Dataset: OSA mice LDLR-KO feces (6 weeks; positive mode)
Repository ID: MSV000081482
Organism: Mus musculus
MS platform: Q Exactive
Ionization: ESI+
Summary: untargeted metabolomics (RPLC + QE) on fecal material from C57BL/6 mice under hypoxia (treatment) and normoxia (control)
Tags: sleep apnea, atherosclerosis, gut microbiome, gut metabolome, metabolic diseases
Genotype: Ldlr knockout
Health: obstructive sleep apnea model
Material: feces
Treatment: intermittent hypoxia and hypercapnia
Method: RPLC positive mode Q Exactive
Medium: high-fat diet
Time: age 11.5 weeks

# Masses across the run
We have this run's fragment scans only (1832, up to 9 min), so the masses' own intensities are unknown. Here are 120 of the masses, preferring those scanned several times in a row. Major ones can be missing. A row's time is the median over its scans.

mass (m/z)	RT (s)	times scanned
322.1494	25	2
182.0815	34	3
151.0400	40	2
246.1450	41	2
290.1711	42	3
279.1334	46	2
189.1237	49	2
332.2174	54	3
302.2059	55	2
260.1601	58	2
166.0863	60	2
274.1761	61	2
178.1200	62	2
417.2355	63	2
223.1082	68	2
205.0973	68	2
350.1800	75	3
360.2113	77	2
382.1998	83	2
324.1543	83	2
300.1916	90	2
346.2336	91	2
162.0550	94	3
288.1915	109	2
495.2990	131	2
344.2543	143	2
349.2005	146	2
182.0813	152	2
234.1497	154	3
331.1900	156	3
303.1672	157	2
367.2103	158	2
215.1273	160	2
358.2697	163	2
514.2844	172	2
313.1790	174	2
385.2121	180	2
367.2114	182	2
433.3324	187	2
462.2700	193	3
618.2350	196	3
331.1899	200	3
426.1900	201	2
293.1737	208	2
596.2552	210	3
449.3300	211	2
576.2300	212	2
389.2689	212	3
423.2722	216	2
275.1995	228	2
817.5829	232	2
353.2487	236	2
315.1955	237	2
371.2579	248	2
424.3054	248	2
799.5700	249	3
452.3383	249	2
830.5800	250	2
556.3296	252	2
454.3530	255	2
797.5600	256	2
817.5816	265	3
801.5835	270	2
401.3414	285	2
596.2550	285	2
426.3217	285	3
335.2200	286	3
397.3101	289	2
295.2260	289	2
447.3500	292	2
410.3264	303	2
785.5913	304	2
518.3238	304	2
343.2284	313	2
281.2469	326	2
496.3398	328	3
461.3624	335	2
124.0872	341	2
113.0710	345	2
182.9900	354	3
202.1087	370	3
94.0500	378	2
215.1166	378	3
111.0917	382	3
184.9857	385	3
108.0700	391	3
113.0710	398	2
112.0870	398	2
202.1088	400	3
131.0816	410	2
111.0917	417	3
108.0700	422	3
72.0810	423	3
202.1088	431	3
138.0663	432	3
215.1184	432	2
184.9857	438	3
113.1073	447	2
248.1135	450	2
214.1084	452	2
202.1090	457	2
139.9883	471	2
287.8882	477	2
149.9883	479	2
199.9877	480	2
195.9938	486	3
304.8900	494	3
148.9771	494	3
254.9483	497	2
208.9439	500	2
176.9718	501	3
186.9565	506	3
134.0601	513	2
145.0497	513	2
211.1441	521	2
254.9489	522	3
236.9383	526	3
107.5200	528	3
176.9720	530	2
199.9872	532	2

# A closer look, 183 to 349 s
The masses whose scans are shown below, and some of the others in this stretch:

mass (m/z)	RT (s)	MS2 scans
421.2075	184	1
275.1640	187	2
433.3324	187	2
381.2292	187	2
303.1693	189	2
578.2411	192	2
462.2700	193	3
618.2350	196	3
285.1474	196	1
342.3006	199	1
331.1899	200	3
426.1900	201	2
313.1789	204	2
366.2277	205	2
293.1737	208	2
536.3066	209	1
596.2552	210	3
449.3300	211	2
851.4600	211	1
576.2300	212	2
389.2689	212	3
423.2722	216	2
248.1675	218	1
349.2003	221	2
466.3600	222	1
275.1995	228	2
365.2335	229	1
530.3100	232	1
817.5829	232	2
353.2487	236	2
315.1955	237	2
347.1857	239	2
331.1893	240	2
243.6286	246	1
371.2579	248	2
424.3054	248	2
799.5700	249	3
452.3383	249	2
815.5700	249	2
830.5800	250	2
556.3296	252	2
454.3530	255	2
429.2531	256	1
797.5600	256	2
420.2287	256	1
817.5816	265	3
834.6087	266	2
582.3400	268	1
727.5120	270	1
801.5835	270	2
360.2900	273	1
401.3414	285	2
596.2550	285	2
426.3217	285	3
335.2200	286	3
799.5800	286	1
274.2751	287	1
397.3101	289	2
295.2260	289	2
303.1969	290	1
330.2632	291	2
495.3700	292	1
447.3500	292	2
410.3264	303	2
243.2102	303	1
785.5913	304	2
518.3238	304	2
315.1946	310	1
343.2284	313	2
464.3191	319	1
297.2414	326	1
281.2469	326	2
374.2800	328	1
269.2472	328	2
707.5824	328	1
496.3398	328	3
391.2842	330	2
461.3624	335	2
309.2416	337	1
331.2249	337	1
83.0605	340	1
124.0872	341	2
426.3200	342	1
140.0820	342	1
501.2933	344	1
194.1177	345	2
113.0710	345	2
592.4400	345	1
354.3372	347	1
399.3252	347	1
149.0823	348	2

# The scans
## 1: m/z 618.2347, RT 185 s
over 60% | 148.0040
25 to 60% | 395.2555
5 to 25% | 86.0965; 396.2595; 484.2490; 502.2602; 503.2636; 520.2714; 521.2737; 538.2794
Tentatively 3-Sulfocholyltaurine, CC(CCC(=O)NCCS(=O)(=O)O)C1CCC2C3C(O)CC4CC(OS(=O)(=O)O)CCC4(C)C3CC(O)C12C or a related isomer (C26H45NO10S2, [M+Na]+). Class: Steroids and steroid derivatives.
Peak formulas, by exact mass:
  538.2794 C26H45NNaO7S+ loss of SO3
  520.2714 C26H43NNaO6S+ loss of H2O4S
  86.0965 C5H12N+
Structure candidates for C26H45NO10S2 [M+Na]+, most likely first:
  3-Sulfocholyltaurine, CC(CCC(=O)NCCS(=O)(=O)O)C1CCC2C3C(O)CC4CC(OS(=O)(=O)O)CCC4(C)C3CC(O)C12C, p=14%
  CC(CCC(=O)NCCS(=O)(=O)O)C1CCC2C3C(OS(=O)(=O)O)CC4CC(O)CCC4(C)C3CC(O)C12C, p=9%
  CC(CCC(=O)NCCS(=O)(=O)O)C1CCC2C3C(OS(=O)(=O)O)C(O)C4CC(O)CCC4(C)C3CCC12C, p=7%
  other, p=70%

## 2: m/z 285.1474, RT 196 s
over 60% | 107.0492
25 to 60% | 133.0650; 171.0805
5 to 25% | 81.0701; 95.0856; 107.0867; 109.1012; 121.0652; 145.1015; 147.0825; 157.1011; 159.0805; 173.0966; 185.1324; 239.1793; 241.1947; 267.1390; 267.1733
The ion is C18H21O3+.
Peak formulas, by exact mass:
  267.1390 C18H19O2+ loss of H2O
  185.1324 C14H17+ loss of C4H4O3
  173.0966 C12H13O+ loss of C6H8O2
  171.0805 C12H11O+ loss of C6H10O2
  159.0805 C11H11O+ loss of C7H10O2
  157.1011 C12H13+ loss of C6H8O3
  145.1015 C11H13+ loss of C7H8O3
  133.0650 C9H9O+ loss of C9H12O2
  121.0652 C8H9O+ loss of C10H12O2
  109.1012 C8H13+ loss of C10H8O3
  107.0867 C8H11+ loss of C10H10O3
  107.0492 C7H7O+ loss of C11H14O2
  95.0856 C7H11+ loss of C11H10O3
  81.0701 C6H9+
Structure candidates, most likely first:
  Enterodiol, OCC(Cc1cccc(O)c1)C(CO)Cc1cccc(O)c1 as [M+H-H2O]+, p=24%
  2,3-bis[(4-hydroxyphenyl)methyl]butane-1,4-diol, OCC(Cc1ccc(O)cc1)C(CO)Cc1ccc(O)cc1 as [M+H-H2O]+, p=6%
  Oc1cccc(CC2COCC2Cc2cccc(O)c2)c1 as [M+H]+, p=5%
  other, p=65%

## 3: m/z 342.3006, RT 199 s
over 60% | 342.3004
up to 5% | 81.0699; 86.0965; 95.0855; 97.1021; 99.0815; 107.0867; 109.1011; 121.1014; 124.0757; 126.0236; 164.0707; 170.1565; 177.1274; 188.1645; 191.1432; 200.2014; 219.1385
The ion is C20H40NO3+.
Peak formulas, by exact mass:
  342.3004 C20H40NO3+ (precursor)
  200.2014 C12H26NO+ loss of C8H14O2
  188.1645 C10H22NO2+ loss of C10H18O
  177.1274 C12H17O+
  124.0757 C7H10NO+
  121.1014 C9H13+
  109.1011 C8H13+
  107.0867 C8H11+
  99.0815 C6H11O+
  97.1021 C7H13+
  95.0855 C7H11+
  86.0965 C5H12N+
  81.0699 C6H9+

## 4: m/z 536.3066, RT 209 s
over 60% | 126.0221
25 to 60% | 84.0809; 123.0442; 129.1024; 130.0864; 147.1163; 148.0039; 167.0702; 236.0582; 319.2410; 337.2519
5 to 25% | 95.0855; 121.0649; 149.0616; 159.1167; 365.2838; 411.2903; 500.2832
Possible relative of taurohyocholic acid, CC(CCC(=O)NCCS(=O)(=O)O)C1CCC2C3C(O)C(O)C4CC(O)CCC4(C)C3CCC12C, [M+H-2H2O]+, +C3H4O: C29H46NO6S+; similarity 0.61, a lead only. Precursor loses 2 H2O to 500.2832. Low-mass fragments fit 159.1167 C12H15+, 95.0855 C7H11+, 84.0809 C5H10N+.

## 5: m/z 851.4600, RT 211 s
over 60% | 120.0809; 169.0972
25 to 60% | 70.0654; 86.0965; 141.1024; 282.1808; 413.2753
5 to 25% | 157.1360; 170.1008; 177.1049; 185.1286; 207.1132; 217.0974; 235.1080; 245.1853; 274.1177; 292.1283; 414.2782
C43H63N8O10+; most likely C43H62N8O10 as [M+H]+. No structure assigned.
Peak formulas, by exact mass:
  282.1808 C14H24N3O3+
  274.1177 C14H16N3O3+
  235.1080 C12H15N2O3+
  217.0974 C12H13N2O2+
  207.1132 C11H15N2O2+
  185.1286 C9H17N2O2+
  169.0972 C8H13N2O2+
  141.1024 C7H13N2O+
  120.0809 C8H10N+
  86.0965 C5H12N+
  70.0654 C4H8N+
Structure candidates for C43H62N8O10 [M+H]+, most likely first:
  CC(C)CC(NC(=O)C(CC(C)C)NC(=O)C(C)NC(=O)C1CCCN1C(=O)C(Cc1ccccc1)NC(=O)CNC(=O)C(CO)NC(=O)C(N)Cc1ccccc1)C(=O)O (in silico), p=10%
  other, p=90%

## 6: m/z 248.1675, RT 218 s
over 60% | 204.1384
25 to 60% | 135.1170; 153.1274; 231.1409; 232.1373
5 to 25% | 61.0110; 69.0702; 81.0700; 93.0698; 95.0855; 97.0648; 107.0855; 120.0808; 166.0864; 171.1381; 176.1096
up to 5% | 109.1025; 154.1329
Best ion formula, uncertain: C12H26NO2S+. This ion alone may not settle the call.
Peak formulas, by exact mass:
  232.1373 C11H22NO2S+ loss of CH4
  231.1409 C12H23O2S+ loss of NH3
  176.1096 C8H18NOS+ loss of C4H8O
  171.1381 C10H19O2+ loss of C2H7NS
  153.1274 C10H17O+
  135.1170 C10H15+
  109.1025 C8H13+
  107.0855 C8H11+
  97.0648 C6H9O+
  95.0855 C7H11+
  93.0698 C7H9+
  81.0700 C6H9+
  69.0702 C5H9+ loss of C7H17NO2S
  61.0110 C2H5S+ loss of C10H21NO2

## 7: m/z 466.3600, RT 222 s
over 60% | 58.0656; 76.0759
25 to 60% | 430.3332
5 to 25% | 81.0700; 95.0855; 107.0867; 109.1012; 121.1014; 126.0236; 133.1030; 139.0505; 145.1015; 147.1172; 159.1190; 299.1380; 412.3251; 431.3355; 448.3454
Low-mass fragments fit 147.1172 C11H15+, 145.1015 C11H13+, 121.1014 C9H13+, 109.1012 C8H13+, 107.0867 C8H11+, 95.0855 C7H11+, 81.0700 C6H9+, 76.0759 C3H10NO+, 58.0656 C3H8N+.

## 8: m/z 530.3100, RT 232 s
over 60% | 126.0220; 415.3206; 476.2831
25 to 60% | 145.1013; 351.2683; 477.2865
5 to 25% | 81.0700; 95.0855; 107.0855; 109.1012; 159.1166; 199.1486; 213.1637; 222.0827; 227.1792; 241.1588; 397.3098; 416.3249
C27H48NO7S+; most likely C27H47NO7S as [M+H]+. No structure assigned. Class: Steroids and steroid derivatives.
Peak formulas, by exact mass:
  476.2831 C27H42NO4S+ loss of 3 H2O
  351.2683 C25H35O+
  241.1588 C17H21O+
  227.1792 C17H23+
  213.1637 C16H21+
  199.1486 C15H19+
  159.1166 C12H15+
  145.1013 C11H13+
  126.0220 C2H8NO3S+
  109.1012 C8H13+
  107.0855 C8H11+
  95.0855 C7H11+
  81.0700 C6H9+
Structure candidates for C27H47NO7S [M+H]+, most likely first:
  CC(CCCC(=O)NCCS(=O)(=O)O)C1CCC2C3C(O)CC4CC(O)CCC4(C)C3CC(O)C12C (in silico), p=14%
  other, p=86%

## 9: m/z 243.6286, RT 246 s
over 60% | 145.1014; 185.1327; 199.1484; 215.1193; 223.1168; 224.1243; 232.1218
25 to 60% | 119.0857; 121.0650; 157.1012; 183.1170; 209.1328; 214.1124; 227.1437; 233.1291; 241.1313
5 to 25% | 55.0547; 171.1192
Not annotated.

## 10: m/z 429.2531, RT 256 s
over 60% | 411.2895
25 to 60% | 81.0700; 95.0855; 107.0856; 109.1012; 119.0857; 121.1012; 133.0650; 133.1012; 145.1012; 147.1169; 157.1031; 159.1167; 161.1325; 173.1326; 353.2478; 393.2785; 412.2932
Precursor loses HCl to 393.2785. Low-mass fragments fit 173.1326 C13H17+, 161.1325 C12H17+, 159.1167 C12H15+, 147.1169 C11H15+, 145.1012 C11H13+, 133.1012 C10H13+, 121.1012 C9H13+, 119.0857 C9H11+, 109.1012 C8H13+, 107.0856 C8H11+, 95.0855 C7H11+, 81.0700 C6H9+.

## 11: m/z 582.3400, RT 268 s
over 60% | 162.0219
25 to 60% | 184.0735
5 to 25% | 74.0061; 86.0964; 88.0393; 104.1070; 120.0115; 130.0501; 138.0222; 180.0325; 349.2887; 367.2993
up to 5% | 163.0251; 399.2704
Low-mass fragments fit 130.0501 C5H8NO3+, 104.1070 C5H14NO+, 88.0393 C3H6NO2+, 86.0964 C5H12N+.

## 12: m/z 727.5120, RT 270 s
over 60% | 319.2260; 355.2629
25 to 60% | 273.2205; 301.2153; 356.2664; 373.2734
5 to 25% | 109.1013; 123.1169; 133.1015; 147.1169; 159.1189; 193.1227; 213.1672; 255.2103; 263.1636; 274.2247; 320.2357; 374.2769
Low-mass fragments fit 147.1169 C11H15+, 133.1015 C10H13+, 123.1169 C9H15+, 109.1013 C8H13+.

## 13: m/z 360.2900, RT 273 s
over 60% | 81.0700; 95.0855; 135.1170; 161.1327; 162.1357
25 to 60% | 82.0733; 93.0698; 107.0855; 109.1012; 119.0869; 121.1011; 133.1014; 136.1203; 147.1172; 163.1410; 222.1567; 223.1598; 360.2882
Low-mass fragments fit 161.1327 C12H17+, 147.1172 C11H15+, 135.1170 C10H15+, 133.1014 C10H13+, 121.1011 C9H13+, 109.1012 C8H13+, 107.0855 C8H11+, 95.0855 C7H11+, 93.0698 C7H9+, 81.0700 C6H9+.

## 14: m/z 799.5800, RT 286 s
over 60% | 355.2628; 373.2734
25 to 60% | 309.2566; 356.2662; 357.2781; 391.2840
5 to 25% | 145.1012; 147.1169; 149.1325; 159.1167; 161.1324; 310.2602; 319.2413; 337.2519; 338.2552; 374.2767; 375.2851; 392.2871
Low-mass fragments fit 161.1324 C12H17+, 159.1167 C12H15+, 149.1325 C11H17+, 147.1169 C11H15+, 145.1012 C11H13+.

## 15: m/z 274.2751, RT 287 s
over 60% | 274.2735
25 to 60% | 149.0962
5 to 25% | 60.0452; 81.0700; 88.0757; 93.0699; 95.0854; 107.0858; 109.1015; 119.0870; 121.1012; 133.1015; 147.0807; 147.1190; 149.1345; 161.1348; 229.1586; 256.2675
C16H36NO2+; most likely C16H35NO2 as [M+H]+. No structure assigned.

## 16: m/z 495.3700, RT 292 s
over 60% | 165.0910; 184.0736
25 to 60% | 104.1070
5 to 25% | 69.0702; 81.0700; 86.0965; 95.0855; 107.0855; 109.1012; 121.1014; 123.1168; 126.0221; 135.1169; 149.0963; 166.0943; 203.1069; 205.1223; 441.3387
Low-mass fragments fit 135.1169 C10H15+, 123.1168 C9H15+, 121.1014 C9H13+, 109.1012 C8H13+, 107.0855 C8H11+, 104.1070 C5H14NO+, 95.0855 C7H11+, 86.0965 C5H12N+, 81.0700 C6H9+, 69.0702 C5H9+.

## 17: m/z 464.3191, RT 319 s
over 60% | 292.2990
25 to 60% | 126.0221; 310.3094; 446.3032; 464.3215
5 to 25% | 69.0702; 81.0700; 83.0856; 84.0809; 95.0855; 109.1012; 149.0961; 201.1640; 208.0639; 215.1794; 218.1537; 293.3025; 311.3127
Low-mass fragments fit 109.1012 C8H13+, 95.0855 C7H11+, 84.0809 C5H10N+, 83.0856 C6H11+, 81.0700 C6H9+, 69.0702 C5H9+.

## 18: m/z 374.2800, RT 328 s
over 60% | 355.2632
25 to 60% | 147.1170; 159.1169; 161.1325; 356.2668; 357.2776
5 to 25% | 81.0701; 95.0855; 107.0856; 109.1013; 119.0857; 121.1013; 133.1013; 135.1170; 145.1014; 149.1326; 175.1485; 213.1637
Low-mass fragments fit 161.1325 C12H17+, 159.1169 C12H15+, 149.1326 C11H17+, 147.1170 C11H15+, 145.1014 C11H13+, 135.1170 C10H15+, 133.1013 C10H13+, 121.1013 C9H13+, 119.0857 C9H11+, 109.1013 C8H13+, 107.0856 C8H11+, 95.0855 C7H11+, 81.0701 C6H9+.

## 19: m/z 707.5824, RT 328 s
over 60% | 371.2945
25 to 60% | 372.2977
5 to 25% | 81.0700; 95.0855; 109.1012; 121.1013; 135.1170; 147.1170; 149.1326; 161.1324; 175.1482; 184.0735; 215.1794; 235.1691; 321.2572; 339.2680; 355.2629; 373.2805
Low-mass fragments fit 161.1324 C12H17+, 149.1326 C11H17+, 147.1170 C11H15+, 135.1170 C10H15+, 121.1013 C9H13+, 109.1012 C8H13+, 95.0855 C7H11+, 81.0700 C6H9+.

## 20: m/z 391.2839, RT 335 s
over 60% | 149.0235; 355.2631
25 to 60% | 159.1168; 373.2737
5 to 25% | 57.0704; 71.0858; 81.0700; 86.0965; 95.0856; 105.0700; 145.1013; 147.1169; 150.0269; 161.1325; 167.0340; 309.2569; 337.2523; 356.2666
The ion is C24H39O4+. Class: Steroids and steroid derivatives.
Peak formulas, by exact mass:
  373.2737 C24H37O3+ loss of H2O
  355.2631 C24H35O2+ loss of 2 H2O
  337.2523 C24H33O+ loss of 3 H2O
  309.2569 C23H33+
  167.0340 C8H7O4+
  161.1325 C12H17+
  159.1168 C12H15+
  149.0235 C8H5O3+
  147.1169 C11H15+
  145.1013 C11H13+
  105.0700 C8H9+
  95.0856 C7H11+
  81.0700 C6H9+
  71.0858 C5H11+
  57.0704 C4H9+

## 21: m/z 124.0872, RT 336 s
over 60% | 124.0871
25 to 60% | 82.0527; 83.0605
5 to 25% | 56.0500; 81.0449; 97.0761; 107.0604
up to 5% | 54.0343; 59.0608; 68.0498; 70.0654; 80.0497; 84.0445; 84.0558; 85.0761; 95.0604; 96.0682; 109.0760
The ion is C6H10N3+.
Peak formulas, by exact mass:
  124.0871 C6H10N3+ (precursor)
  107.0604 C6H7N2+ loss of NH3
  97.0761 C5H9N2+ loss of HCN
  95.0604 C5H7N2+ loss of CH3N
  85.0761 C4H9N2+ loss of C2HN
  84.0558 C3H6N3+ loss of C3H4
  83.0605 C4H7N2+ loss of C2H3N
  81.0449 C4H5N2+ loss of C2H5N
  80.0497 C5H6N+ loss of CH4N2
  70.0654 C4H8N+ loss of C2H2N2
  68.0498 C4H6N+ loss of C2H4N2
  59.0608 C2H7N2+ loss of C4H3N
  56.0500 C3H6N+ loss of C3H4N2
  54.0343 C3H4N+ loss of C3H6N2

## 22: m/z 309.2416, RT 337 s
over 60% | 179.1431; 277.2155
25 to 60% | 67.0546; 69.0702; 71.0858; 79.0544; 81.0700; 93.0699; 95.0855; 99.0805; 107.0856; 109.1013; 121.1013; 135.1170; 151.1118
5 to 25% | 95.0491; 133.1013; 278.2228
Likely the lipid FA 18:3;O methyl ester (C19H32O3, [M+H]+).
Peak formulas, by exact mass:
  277.2155 C18H29O2+ loss of CH4O
  179.1431 C12H19O+ loss of C7H14O2
  151.1118 C10H15O+ loss of C9H18O2
  135.1170 C10H15+ loss of C9H18O3
  133.1013 C10H13+ loss of C9H20O3
  121.1013 C9H13+ loss of C10H20O3
  109.1013 C8H13+
  107.0856 C8H11+
  99.0805 C6H11O+
  95.0855 C7H11+
  95.0491 C6H7O+
  93.0699 C7H9+
  81.0700 C6H9+
  79.0544 C6H7+
  71.0858 C5H11+
  69.0702 C5H9+
  67.0546 C5H7+

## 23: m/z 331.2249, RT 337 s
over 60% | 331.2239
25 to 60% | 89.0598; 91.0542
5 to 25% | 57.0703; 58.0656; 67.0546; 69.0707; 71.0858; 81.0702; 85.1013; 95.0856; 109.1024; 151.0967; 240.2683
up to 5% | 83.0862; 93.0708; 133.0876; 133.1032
Comes out with scan 22, and together they fit one molecule, C19H32O3, as [M+H]+ there and [M+Na]+ here. The ion is then C19H32NaO3+.
Peak formulas, by exact mass:
  331.2239 C19H32NaO3+ (precursor)
  109.1024 C8H13+
  95.0856 C7H11+
  93.0708 C7H9+
  91.0542 C7H7+
  85.1013 C6H13+
  83.0862 C6H11+
  81.0702 C6H9+
  71.0858 C5H11+
  69.0707 C5H9+
  67.0546 C5H7+
  57.0703 C4H9+

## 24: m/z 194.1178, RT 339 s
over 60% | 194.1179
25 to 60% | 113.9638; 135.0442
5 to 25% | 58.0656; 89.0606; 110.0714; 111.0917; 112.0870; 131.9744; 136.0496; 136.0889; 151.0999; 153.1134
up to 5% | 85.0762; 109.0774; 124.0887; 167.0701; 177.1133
The ion is C11H16NO2+. May be an in-source fragment.
Peak formulas, by exact mass:
  194.1179 C11H16NO2+ (precursor)
  135.0442 C8H7O2+ loss of C3H9N
  58.0656 C3H8N+ loss of C8H8O2

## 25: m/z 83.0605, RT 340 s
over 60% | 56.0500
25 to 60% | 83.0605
C4H7N2+; most likely C4H6N2 as [M+H]+. No structure assigned.
Peak formulas, by exact mass:
  83.0605 C4H7N2+ (precursor)
  56.0500 C3H6N+ loss of HCN
Structure candidates for C4H6N2 [M+H]+, most likely first:
  Fomepizole, Cc1cn[nH]c1, p=39%
  4-methylimidazole, Cc1cnc[nH]1, p=9%
  other, p=52%

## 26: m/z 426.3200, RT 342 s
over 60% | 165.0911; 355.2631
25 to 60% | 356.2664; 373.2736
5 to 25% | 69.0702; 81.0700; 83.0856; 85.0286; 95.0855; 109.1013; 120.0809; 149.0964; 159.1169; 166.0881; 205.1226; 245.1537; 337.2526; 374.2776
[M+NH4]+ of C24H40O5; probably cholic acid, CC(CCC(=O)O)C1CCC2C3C(O)CC4CC(O)CCC4(C)C3CC(O)C12C or a near isomer. Class: Steroids and steroid derivatives.
Peak formulas, by exact mass:
  373.2736 C24H37O3+ loss of 2 H2O + NH3
  355.2631 C24H35O2+
  337.2526 C24H33O+
  205.1226 C13H17O2+
  165.0911 C10H13O2+
  159.1169 C12H15+
  149.0964 C10H13O+
  109.1013 C8H13+
  95.0855 C7H11+
  85.0286 C4H5O2+
  83.0856 C6H11+
  81.0700 C6H9+
  69.0702 C5H9+
Structure candidates for C24H40O5 [M+NH4]+, most likely first:
  cholic acid, CC(CCC(=O)O)C1CCC2C3C(O)CC4CC(O)CCC4(C)C3CC(O)C12C, p=13%
  avicholic acid, CC(CCC(=O)O)C1C(O)CC2C3C(O)CC4CC(O)CCC4(C)C3CCC21C, p=7%
  3alpha,11beta,12beta-Trihydroxy-5beta-cholan-24-oic Acid, CC(CCC(=O)O)C1CCC2C3CCC4CC(O)CCC4(C)C3C(O)C(O)C12C, p=7%
  6a,12a-Dihydroxylithocholic acid, CC(CCC(=O)O)C1CCC2C3CC(O)C4CC(O)CCC4(C)C3CC(O)C12C, p=5%
  3alpha,12alpha,15alpha-Trihydroxy-5beta-cholan-24-oic Acid, CC(CCC(=O)O)C1CC(O)C2C3CCC4CC(O)CCC4(C)C3CC(O)C12C, p=5%
  other, p=63%

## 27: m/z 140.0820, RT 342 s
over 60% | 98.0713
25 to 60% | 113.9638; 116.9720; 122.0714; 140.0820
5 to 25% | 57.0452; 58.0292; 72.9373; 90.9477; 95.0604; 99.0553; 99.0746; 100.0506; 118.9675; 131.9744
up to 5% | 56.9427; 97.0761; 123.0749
C6H10N3O+; most likely C6H9N3O as [M+H]+. No structure assigned. Class: Organonitrogen compounds.
Peak formulas, by exact mass:
  140.0820 C6H10N3O+ (precursor)
  122.0714 C6H8N3+ loss of H2O
  100.0506 C3H6N3O+ loss of C3H4
  99.0553 C4H7N2O+ loss of C2H3N
  98.0713 C4H8N3+ loss of C2H2O
  97.0761 C5H9N2+ loss of HNCO
  95.0604 C5H7N2+ loss of CH3NO
  58.0292 C2H4NO+ loss of C4H6N2
  57.0452 C2H5N2+ loss of C4H5NO

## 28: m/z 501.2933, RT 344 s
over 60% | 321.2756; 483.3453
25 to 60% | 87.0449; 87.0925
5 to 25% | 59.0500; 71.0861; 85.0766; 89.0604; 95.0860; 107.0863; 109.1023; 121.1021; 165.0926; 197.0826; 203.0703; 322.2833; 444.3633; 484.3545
Low-mass fragments fit 121.1021 C9H13+, 109.1023 C8H13+, 107.0863 C8H11+, 95.0860 C7H11+, 89.0604 C4H9O2+, 87.0925 C4H11N2+, 87.0449 C4H7O2+, 85.0766 C4H9N2+, 71.0861 C5H11+, 59.0500 C3H7O+.

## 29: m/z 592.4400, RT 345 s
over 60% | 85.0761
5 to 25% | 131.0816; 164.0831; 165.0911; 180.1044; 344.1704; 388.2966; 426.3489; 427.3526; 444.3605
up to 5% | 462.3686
Best ion formula, uncertain: C29H63NNaO9+. This ion alone may not settle the call. Much of the strong signal is not assigned to this ion.

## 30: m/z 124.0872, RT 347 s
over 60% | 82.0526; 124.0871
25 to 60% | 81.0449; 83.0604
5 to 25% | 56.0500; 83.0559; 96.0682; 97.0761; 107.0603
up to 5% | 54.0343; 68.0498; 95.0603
The ion is C6H10N3+.
Peak formulas, by exact mass:
  124.0871 C6H10N3+ (precursor)
  107.0603 C6H7N2+ loss of NH3
  97.0761 C5H9N2+ loss of HCN
  95.0603 C5H7N2+ loss of CH3N
  83.0604 C4H7N2+ loss of C2H3N
  81.0449 C4H5N2+ loss of C2H5N
  68.0498 C4H6N+ loss of C2H4N2
  56.0500 C3H6N+ loss of C3H4N2
  54.0343 C3H4N+ loss of C3H6N2

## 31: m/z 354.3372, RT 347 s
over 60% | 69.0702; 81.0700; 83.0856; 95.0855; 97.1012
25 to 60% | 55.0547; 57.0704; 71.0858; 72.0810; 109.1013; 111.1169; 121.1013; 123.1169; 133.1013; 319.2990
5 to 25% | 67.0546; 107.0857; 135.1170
The ion is C22H44NO2+. A better scan would help confirm this.
Peak formulas, by exact mass:
  319.2990 C22H39O+ loss of H2O + NH3
  135.1170 C10H15+
  133.1013 C10H13+
  123.1169 C9H15+
  121.1013 C9H13+
  111.1169 C8H15+
  109.1013 C8H13+
  107.0857 C8H11+
  97.1012 C7H13+
  95.0855 C7H11+
  83.0856 C6H11+
  81.0700 C6H9+
  72.0810 C4H10N+
  71.0858 C5H11+
  69.0702 C5H9+
  67.0546 C5H7+
  57.0704 C4H9+
  55.0547 C4H7+

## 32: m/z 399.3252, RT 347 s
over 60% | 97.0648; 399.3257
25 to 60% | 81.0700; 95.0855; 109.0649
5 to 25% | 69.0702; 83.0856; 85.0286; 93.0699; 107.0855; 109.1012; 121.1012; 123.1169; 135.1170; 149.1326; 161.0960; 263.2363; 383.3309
C27H43O2+; most likely C27H42O2 as [M+H]+. No structure assigned. Class: Steroids and steroid derivatives.
Peak formulas, by exact mass:
  399.3257 C27H43O2+ (precursor)
  263.2363 C18H31O+ loss of C9H12O
  161.0960 C11H13O+
  149.1326 C11H17+
  135.1170 C10H15+
  123.1169 C9H15+
  121.1012 C9H13+
  109.1012 C8H13+
  109.0649 C7H9O+
  107.0855 C8H11+
  97.0648 C6H9O+
  95.0855 C7H11+
  93.0699 C7H9+
  85.0286 C4H5O2+
  83.0856 C6H11+
  81.0700 C6H9+
  69.0702 C5H9+
Structure candidates for C27H42O2 [M+H]+, most likely first:
  3-oxocholest-4-en-26-al, CC(C=O)CCCC(C)C1CCC2C3CCC4=CC(=O)CCC4(C)C3CCC12C, p=13%
  Cholest-4-ene-3,24-dione, CC(C)C(=O)CCC(C)C1CCC2C3CCC4=CC(=O)CCC4(C)C3CCC12C, p=7%
  C=CC(C)(C)C(O)C(C)C1CCC2C3CCC4=CC(=O)CCC4(C)C3CCC12C, p=4%
  C=CC(C)CC(O)C(C)C1CCC2C3CCC4=CC(=O)CCC4(C)C3CCC12C, p=4%
  other, p=72%

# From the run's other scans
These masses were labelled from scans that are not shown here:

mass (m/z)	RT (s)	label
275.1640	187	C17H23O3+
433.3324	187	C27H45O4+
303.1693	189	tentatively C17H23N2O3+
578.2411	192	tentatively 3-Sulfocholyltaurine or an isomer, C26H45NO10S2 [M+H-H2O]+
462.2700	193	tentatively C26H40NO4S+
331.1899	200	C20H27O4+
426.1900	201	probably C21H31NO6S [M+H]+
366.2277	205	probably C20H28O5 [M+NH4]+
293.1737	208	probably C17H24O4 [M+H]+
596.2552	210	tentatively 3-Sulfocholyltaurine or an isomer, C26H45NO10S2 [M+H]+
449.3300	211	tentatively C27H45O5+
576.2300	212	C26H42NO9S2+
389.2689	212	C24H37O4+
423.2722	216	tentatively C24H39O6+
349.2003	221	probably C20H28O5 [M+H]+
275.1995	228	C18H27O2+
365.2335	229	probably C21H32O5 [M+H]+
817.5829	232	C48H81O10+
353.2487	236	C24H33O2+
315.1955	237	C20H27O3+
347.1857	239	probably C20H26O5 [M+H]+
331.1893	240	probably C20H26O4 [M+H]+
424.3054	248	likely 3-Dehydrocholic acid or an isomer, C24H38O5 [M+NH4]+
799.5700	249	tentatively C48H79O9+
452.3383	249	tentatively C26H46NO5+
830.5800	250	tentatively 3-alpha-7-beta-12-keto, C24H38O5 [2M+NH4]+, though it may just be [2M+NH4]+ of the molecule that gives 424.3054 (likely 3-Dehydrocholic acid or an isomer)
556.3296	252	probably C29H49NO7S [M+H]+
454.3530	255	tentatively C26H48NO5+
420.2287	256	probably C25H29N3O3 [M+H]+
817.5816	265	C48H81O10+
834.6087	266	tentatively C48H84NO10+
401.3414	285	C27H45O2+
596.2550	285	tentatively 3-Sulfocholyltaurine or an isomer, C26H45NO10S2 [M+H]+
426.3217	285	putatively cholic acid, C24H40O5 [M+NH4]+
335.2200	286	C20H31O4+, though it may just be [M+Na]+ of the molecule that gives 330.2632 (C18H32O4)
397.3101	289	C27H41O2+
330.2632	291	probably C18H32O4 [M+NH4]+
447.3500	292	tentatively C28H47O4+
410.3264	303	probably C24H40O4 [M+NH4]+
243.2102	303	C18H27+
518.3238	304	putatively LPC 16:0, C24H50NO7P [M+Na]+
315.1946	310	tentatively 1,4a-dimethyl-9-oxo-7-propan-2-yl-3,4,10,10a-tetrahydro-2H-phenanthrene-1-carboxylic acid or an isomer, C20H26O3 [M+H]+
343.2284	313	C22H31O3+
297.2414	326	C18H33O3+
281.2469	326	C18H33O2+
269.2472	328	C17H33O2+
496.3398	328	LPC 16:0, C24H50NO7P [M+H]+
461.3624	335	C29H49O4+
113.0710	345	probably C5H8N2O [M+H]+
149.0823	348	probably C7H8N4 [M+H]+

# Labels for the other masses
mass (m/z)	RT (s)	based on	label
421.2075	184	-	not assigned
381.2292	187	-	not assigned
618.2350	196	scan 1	tentatively 3-Sulfocholyltaurine or an isomer, C26H45NO10S2 [M+Na]+
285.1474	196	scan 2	C18H21O3+
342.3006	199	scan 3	C20H40NO3+
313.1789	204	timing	probably [M+H-2H2O]+ of the molecule that gives 366.2277 (C20H28O5)
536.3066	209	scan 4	not assigned
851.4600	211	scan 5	probably C43H62N8O10 [M+H]+
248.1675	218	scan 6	tentatively C12H26NO2S+
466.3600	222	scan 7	not assigned
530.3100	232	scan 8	probably C27H47NO7S [M+H]+
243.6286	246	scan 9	not assigned
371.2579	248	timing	probably [M+H-2H2O]+ of the molecule that gives 424.3054 (likely 3-Dehydrocholic acid or an isomer)
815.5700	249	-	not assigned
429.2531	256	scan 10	not assigned
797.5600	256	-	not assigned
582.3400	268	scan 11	not assigned
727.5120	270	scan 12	not assigned
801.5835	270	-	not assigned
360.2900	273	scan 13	not assigned
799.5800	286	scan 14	not assigned
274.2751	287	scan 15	probably C16H35NO2 [M+H]+
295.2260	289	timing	probably [M+H-H2O]+ of the molecule that gives 330.2632 (C18H32O4)
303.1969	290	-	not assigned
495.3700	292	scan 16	not assigned
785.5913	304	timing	probably [2M+H]+ of the molecule that gives 410.3264 (C24H40O4)
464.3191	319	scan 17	not assigned
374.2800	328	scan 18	not assigned
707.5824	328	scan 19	not assigned
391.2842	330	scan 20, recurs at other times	C24H39O4+ (perhaps background, or a peak's tail)
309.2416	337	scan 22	likely FA 18:3;O methyl ester, C19H32O3 [M+H]+
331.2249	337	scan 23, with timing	probably [M+Na]+ of the molecule that gives 309.2416 (likely FA 18:3;O methyl ester)
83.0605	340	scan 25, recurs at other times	probably C4H6N2 [M+H]+ (perhaps background, or a peak's tail)
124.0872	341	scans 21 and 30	C6H10N3+
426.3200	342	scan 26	likely cholic acid or an isomer, C24H40O5 [M+NH4]+
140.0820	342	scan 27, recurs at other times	probably C6H9N3O [M+H]+ (perhaps background, or a peak's tail)
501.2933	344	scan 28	not assigned
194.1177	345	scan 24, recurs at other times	C11H16NO2+ (perhaps background, or a peak's tail)
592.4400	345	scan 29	tentatively C29H63NNaO9+ (the spectrum may be mixed)
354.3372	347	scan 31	probably C22H44NO2+
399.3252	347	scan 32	probably C27H42O2 [M+H]+

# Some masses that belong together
- At 205 s, 2 masses probably come from one molecule, C20H28O5: 366.2277 [M+NH4]+ and 313.1789 [M+H-2H2O]+.
- At 248 s, 2 masses probably come from one molecule, likely 3-Dehydrocholic acid or an isomer (C24H38O5): 424.3054 [M+NH4]+ and 371.2579 [M+H-2H2O]+.
- At 291 s, 2 masses probably come from one molecule, C18H32O4: 330.2632 [M+NH4]+ and 295.2260 [M+H-H2O]+.
- At 303 s, 2 masses probably come from one molecule, C24H40O4: 410.3264 [M+NH4]+ and 785.5913 [2M+H]+.
- At 337 s, 2 masses probably come from one molecule, likely FA 18:3;O methyl ester (C19H32O3): 309.2416 [M+H]+ and 331.2249 [M+Na]+.